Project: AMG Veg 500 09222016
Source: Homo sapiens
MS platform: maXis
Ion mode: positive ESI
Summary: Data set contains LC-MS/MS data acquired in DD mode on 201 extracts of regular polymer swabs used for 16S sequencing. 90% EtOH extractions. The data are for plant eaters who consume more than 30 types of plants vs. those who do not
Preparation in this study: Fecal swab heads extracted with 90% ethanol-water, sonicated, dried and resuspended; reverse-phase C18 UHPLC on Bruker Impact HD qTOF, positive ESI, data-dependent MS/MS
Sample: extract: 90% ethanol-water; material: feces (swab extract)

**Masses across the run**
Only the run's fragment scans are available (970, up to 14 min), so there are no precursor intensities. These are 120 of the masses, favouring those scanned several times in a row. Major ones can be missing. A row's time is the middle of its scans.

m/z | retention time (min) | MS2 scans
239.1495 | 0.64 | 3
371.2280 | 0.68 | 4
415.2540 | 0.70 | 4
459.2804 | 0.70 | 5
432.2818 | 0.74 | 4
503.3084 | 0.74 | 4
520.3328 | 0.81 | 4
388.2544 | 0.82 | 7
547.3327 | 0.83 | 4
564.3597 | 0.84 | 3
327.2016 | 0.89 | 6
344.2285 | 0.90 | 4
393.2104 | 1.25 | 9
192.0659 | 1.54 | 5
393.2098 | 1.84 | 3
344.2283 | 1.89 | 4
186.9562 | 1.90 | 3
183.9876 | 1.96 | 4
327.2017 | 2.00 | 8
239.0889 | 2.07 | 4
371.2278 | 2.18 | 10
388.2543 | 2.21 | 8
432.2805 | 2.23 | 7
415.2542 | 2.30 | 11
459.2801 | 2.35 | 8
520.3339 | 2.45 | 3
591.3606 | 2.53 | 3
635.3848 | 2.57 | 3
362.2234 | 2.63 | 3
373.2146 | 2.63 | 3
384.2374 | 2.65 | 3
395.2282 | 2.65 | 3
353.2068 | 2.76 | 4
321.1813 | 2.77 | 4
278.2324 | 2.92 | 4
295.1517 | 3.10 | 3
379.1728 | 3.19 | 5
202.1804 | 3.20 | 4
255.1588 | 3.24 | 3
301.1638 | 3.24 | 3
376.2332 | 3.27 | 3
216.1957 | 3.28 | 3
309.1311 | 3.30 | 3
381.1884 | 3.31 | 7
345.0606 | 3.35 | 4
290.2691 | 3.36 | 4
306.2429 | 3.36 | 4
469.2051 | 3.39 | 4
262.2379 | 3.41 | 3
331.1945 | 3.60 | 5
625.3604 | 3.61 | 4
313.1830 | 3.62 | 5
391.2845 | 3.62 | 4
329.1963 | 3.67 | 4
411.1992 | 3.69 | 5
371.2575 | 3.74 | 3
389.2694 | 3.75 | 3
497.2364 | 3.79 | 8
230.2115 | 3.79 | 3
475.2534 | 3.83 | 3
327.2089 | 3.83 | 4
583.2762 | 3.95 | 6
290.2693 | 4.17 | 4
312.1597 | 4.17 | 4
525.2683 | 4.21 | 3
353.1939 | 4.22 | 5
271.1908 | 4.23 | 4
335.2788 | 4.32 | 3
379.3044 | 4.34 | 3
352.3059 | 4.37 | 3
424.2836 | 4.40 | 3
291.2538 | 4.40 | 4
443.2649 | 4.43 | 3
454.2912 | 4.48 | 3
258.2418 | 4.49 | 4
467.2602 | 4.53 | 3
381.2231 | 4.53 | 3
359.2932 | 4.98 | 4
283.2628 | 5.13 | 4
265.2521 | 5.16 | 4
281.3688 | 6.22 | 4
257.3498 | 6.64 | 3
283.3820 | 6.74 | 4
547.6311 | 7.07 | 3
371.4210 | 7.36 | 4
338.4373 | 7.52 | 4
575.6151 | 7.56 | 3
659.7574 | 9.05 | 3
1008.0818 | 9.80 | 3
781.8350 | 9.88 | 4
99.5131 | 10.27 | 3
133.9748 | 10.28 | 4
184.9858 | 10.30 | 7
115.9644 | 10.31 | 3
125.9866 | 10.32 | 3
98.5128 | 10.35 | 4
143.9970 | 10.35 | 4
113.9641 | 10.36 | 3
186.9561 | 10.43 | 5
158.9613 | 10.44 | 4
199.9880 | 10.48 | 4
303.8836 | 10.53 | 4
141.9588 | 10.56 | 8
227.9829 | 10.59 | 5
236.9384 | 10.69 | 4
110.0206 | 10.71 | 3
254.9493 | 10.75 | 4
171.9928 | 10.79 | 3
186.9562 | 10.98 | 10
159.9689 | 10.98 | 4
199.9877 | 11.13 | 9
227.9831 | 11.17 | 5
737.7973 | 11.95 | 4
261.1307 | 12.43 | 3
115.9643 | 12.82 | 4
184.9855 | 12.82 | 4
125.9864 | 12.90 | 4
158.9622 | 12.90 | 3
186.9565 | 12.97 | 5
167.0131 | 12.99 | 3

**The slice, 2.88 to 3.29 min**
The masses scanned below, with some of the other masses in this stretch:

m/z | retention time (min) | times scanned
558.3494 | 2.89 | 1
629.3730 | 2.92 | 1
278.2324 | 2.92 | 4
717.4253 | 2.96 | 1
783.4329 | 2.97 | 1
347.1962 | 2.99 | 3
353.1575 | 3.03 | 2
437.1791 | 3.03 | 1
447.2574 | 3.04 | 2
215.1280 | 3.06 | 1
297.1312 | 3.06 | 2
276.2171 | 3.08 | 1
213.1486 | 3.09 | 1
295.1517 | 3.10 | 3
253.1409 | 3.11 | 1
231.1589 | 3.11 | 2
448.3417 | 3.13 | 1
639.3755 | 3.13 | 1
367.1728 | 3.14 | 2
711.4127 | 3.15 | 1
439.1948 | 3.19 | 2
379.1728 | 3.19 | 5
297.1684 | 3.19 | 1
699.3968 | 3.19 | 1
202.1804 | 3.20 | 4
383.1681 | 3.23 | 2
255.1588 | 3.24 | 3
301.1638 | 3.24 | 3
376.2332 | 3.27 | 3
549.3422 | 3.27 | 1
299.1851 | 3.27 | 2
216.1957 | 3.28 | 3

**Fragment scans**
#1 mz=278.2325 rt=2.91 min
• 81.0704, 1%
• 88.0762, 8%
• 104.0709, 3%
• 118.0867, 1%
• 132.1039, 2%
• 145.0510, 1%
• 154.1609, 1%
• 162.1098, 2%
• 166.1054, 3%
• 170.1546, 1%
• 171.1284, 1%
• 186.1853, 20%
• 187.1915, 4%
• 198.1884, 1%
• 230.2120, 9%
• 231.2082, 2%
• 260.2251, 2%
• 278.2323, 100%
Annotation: C14H32NO4+; most likely C14H31NO4 as [M+H]+. No structure assigned. This scan alone may not settle the call. (p = 0.74).
Annotated peaks:
m/z 81.0704 C6H9+
m/z 88.0762 C4H10NO+
m/z 104.0709 C4H10NO2+
m/z 118.0867 C5H12NO2+
m/z 186.1853 C11H24NO+
m/z 230.2120 C13H28NO2+
m/z 278.2323 C14H32NO4+ (precursor)

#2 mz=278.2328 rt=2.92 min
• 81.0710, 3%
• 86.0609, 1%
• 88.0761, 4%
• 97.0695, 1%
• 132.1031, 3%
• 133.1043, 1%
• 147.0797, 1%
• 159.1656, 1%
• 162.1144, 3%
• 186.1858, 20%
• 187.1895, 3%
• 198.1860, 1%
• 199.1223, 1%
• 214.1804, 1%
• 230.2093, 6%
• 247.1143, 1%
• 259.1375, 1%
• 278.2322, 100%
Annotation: C14H32NO4+; most likely C14H31NO4 as [M+H]+. No structure assigned. This scan alone may not settle the call. (p = 0.74).
Annotated peaks:
m/z 88.0761 C4H10NO+
m/z 186.1858 C11H24NO+
m/z 198.1860 C12H24NO+
m/z 214.1804 C12H24NO2+
m/z 278.2322 C14H32NO4+ (precursor)

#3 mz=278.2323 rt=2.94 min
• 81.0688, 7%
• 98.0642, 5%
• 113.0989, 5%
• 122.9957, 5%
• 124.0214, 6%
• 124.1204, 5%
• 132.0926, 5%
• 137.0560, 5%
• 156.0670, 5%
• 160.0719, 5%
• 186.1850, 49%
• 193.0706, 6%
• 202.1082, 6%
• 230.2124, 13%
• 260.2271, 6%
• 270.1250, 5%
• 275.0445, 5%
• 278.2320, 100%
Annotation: Tentative composition C14H32NO4+. This scan alone may not settle the call.

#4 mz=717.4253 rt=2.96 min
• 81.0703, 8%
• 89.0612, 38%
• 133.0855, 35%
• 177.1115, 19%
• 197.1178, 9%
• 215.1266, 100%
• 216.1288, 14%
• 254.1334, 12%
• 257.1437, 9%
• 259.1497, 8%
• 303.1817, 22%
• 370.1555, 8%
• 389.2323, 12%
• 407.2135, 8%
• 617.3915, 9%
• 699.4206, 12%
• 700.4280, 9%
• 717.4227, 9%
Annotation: Tentative composition C33H65O16+. This scan alone may not settle the call. (p = 0.67).
Chance of each structure for C33H64O16 [M+H]+:
O=C(O)CCCCCCCC(=O)OCCOCCOCCOCCOCCOCCOCCOCCOCCOCCOCCOCCO (in silico), p=13%
not listed, p=87%
Annotated peaks:
m/z 81.0703 C6H9+
m/z 133.0855 C6H13O3+
m/z 177.1115 C8H17O4+
m/z 197.1178 C11H17O3+
m/z 215.1266 C11H19O4+
m/z 389.2323 C23H33O5+
m/z 617.3915 C32H57O11+
m/z 717.4227 C33H65O16+ (precursor)

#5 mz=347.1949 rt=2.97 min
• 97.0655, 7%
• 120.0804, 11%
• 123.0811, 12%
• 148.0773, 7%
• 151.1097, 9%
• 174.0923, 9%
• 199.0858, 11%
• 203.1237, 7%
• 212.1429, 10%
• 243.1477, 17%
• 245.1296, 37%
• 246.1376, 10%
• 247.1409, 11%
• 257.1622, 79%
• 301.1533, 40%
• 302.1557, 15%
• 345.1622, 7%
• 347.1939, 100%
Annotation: Neutral losses: C2H6O to 301.1533. By mass alone: 123.0811 C8H11O+, 120.0804 C8H10N+, 97.0655 C6H9O+. Formula: undetermined. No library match.

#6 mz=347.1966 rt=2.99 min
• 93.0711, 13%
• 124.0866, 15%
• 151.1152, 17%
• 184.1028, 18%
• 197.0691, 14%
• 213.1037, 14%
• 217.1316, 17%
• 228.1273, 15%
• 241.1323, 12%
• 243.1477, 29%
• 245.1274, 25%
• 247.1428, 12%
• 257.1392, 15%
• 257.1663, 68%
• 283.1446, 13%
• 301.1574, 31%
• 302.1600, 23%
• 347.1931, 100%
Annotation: Formula: undetermined. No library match.

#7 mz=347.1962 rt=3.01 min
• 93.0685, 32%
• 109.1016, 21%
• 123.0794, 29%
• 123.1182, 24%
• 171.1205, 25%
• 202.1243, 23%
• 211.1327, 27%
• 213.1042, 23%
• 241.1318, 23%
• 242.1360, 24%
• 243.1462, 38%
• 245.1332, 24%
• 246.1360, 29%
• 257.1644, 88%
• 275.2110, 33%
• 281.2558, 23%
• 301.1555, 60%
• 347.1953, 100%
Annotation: Tentative composition C19H27N2O4+.

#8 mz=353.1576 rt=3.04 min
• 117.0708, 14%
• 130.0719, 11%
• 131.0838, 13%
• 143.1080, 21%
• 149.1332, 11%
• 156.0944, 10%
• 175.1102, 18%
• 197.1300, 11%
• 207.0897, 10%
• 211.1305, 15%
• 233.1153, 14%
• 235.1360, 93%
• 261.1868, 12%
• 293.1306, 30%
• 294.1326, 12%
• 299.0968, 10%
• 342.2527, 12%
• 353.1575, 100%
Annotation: Tentative composition C16H26NaO7+. This scan alone may not settle the call.

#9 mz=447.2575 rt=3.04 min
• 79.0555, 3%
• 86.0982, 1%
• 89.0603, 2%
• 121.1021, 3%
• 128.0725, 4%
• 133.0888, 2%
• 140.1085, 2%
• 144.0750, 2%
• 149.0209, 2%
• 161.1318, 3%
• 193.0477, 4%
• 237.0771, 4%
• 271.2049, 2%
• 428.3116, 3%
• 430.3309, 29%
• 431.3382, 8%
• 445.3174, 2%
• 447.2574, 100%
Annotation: By mass alone: 161.1318 C12H17+, 89.0603 C4H9O2+. Formula: undetermined. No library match.

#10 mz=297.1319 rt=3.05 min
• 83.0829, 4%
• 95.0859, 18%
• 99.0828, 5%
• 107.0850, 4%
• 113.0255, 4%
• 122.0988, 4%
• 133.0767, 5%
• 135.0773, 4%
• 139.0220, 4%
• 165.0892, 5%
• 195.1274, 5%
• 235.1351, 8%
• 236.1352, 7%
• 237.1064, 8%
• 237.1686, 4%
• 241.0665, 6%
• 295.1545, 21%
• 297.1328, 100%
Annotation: Neutral losses: C5H8O4 to 165.0892. By mass alone: 107.0850 C8H11+, 95.0859 C7H11+. Formula: undetermined. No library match.

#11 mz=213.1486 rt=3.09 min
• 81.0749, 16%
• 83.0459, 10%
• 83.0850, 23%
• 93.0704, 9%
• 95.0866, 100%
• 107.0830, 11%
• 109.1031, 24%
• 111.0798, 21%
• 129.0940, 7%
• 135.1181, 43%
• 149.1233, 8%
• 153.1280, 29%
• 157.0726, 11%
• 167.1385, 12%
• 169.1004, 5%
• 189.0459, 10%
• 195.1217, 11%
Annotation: The ion is C12H21O3+. This ion alone may not settle the call.

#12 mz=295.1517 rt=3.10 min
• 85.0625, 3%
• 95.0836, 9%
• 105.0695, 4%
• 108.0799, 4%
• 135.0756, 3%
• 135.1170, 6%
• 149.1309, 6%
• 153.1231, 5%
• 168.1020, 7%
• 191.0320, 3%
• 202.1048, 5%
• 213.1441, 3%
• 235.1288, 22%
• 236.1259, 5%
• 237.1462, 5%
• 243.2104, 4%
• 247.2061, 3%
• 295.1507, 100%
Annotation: C14H24NaO5+; most likely C14H24O5 as [M+Na]+. No structure assigned.

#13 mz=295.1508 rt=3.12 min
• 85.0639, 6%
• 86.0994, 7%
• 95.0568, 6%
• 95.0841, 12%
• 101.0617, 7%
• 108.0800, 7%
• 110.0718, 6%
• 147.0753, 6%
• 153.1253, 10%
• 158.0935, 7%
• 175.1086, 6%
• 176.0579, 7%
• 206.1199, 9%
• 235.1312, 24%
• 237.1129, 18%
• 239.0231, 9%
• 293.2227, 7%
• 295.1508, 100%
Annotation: Tentative composition C14H24NaO5+. This scan alone may not settle the call.

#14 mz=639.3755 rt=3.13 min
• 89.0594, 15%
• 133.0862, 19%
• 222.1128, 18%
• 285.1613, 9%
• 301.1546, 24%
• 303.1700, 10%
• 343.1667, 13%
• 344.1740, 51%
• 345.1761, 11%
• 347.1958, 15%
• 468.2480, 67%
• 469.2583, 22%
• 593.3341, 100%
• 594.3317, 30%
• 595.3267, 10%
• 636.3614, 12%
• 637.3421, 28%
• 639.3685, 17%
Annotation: C35H51N4O7+; most likely C35H50N4O7 as [M+H]+. No structure assigned. (p = 0.85). Likely class: Tetrapyrroles and derivatives.
Annotated peaks:
m/z 222.1128 C12H16NO3+
m/z 301.1546 C17H21N2O3+
m/z 303.1700 C17H23N2O3+
m/z 344.1740 C22H22N3O+
m/z 347.1958 C19H27N2O4+
m/z 468.2480 C26H34N3O5+
m/z 469.2583 C28H37O6+
m/z 593.3341 C33H45N4O6+
m/z 594.3317 C34H46N2O7+•
m/z 639.3685 C35H51N4O7+ (precursor)

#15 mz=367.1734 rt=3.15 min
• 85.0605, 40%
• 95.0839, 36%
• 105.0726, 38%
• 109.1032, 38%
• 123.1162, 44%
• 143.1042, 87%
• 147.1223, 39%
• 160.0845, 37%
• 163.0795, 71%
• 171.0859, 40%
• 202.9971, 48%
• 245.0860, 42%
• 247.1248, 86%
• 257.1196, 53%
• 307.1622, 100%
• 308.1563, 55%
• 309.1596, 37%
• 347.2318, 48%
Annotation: By mass alone: 123.1162 C9H15+. Formula: undetermined. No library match.

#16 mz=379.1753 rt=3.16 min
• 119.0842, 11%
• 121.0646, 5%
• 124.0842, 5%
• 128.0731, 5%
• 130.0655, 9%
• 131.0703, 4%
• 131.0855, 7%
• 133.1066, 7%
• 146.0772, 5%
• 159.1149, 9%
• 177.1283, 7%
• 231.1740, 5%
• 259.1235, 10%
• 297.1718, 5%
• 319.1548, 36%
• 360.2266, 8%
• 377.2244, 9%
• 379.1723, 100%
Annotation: Tentative composition C20H27O7+.

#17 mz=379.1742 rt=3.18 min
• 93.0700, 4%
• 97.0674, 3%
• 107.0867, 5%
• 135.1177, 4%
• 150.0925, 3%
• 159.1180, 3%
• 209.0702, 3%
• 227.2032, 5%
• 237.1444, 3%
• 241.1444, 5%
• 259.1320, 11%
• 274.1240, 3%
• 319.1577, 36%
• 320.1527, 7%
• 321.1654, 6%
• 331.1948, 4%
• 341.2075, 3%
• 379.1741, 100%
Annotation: The ion is C18H28NaO7+. This scan alone may not settle the call.

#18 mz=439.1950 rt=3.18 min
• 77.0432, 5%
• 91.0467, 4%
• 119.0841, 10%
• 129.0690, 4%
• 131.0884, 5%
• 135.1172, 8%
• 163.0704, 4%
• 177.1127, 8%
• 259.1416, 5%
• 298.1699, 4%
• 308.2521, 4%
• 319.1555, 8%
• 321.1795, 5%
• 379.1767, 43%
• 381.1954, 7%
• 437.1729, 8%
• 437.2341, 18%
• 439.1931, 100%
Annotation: The ion is C20H32NaO9+. This scan alone may not settle the call.

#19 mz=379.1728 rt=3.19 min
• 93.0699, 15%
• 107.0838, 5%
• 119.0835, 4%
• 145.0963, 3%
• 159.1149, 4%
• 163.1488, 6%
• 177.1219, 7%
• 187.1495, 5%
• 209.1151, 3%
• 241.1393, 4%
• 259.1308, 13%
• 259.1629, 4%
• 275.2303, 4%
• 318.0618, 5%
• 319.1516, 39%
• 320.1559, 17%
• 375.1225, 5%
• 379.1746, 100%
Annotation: Tentative composition C18H28NaO7+. (p = 0.89).
Annotated peaks:
m/z 93.0699 C7H9+
m/z 163.1488 C12H19+
m/z 209.1151 C10H18NaO3+
m/z 241.1393 C11H22NaO4+
m/z 319.1516 C16H24NaO5+
m/z 379.1746 C18H28NaO7+ (precursor)

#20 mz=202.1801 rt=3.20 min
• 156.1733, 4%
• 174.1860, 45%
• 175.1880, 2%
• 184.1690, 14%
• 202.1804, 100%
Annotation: The ion is C11H24NO2+. This scan alone may not settle the call.

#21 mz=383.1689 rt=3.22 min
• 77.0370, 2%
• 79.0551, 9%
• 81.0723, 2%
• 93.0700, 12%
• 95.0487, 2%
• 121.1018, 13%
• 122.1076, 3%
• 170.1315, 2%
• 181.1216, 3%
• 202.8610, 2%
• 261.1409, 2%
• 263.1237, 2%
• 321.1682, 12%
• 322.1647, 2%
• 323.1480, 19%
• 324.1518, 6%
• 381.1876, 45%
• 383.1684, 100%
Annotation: C17H28NaO8+; most likely C17H28O8 as [M+Na]+. No structure assigned.

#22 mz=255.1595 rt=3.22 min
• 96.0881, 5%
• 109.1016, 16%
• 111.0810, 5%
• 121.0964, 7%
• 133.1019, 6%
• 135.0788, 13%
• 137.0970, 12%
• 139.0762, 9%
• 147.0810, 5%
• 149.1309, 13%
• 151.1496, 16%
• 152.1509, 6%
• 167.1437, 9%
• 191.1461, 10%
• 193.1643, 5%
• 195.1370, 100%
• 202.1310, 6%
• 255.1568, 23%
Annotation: Tentative composition C14H23O4+. This scan alone may not settle the call. (p = 0.85).
Annotated peaks:
m/z 109.1016 C8H13+
m/z 111.0810 C7H11O+
m/z 133.1019 C10H13+
m/z 167.1437 C11H19O+
m/z 195.1370 C12H19O2+
m/z 255.1568 C14H23O4+ (precursor)

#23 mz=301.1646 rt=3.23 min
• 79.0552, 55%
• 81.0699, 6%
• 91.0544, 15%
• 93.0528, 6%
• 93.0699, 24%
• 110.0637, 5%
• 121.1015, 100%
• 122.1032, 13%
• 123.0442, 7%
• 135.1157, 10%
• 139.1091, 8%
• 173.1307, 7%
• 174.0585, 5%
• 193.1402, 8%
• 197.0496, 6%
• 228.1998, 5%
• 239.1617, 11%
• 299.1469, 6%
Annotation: C15H25O6+; most likely C15H24O6 as [M+H]+. No structure assigned. (p = 0.78).
Annotated peaks:
m/z 81.0699 C6H9+
m/z 91.0544 C7H7+
m/z 93.0699 C7H9+
m/z 121.1015 C9H13+
m/z 123.0442 C7H7O2+
m/z 135.1157 C10H15+

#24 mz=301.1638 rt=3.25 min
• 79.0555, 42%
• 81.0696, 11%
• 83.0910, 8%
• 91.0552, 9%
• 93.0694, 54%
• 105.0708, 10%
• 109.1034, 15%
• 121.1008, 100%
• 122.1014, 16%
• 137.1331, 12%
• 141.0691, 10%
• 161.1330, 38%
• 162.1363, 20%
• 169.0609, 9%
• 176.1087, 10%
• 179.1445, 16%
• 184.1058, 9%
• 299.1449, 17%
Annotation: C15H25O6+; most likely C15H24O6 as [M+H]+. No structure assigned. This scan alone may not settle the call. (p = 0.73).
Annotated peaks:
m/z 81.0696 C6H9+
m/z 93.0694 C7H9+
m/z 121.1008 C9H13+
m/z 137.1331 C10H17+
m/z 141.0691 C11H9+
m/z 161.1330 C12H17+

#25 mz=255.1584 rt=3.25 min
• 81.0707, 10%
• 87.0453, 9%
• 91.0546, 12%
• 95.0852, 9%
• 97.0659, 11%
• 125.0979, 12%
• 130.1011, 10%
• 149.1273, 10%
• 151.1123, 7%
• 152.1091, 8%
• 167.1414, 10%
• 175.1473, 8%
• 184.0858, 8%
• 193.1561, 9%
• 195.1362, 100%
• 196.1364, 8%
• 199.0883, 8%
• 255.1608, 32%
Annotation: The ion is C14H23O4+. This scan alone may not settle the call.

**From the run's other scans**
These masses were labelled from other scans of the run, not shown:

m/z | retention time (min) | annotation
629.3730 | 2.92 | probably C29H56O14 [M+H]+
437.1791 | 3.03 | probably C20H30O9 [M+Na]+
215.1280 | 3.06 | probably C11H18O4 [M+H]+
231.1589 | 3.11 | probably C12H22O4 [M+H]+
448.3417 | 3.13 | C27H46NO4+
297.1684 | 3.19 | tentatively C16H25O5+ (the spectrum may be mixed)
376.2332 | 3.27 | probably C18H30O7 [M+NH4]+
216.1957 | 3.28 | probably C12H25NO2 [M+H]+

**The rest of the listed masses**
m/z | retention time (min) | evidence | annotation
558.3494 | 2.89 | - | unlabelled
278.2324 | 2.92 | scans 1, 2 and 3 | probably C14H31NO4 [M+H]+
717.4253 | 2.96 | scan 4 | tentatively C33H65O16+
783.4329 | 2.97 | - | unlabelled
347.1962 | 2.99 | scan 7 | tentatively C19H27N2O4+
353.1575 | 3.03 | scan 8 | tentatively C16H26NaO7+
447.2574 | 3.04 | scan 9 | unlabelled
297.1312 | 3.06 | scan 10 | unlabelled
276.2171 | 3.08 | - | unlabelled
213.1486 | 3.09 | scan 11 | probably C12H21O3+
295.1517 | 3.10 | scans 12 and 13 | probably C14H24O5 [M+Na]+
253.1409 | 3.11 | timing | probably [M+Na]+ of the molecule that gives 231.1589 (C12H22O4)
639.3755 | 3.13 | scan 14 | probably C35H50N4O7 [M+H]+
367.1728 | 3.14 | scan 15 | unlabelled
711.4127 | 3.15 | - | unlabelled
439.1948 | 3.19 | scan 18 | probably C20H32NaO9+
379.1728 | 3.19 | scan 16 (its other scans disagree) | tentatively C20H27O7+
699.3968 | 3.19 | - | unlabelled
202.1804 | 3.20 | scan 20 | probably C11H24NO2+
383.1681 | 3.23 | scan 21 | probably C17H28O8 [M+Na]+
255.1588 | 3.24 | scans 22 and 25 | tentatively C14H23O4+
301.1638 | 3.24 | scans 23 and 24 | probably C15H24O6 [M+H]+
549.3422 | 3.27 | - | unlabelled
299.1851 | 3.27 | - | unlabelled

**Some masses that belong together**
- At 3.11 min, 2 masses probably come from one molecule, C12H22O4: 231.1589 [M+H]+ and 253.1409 [M+Na]+.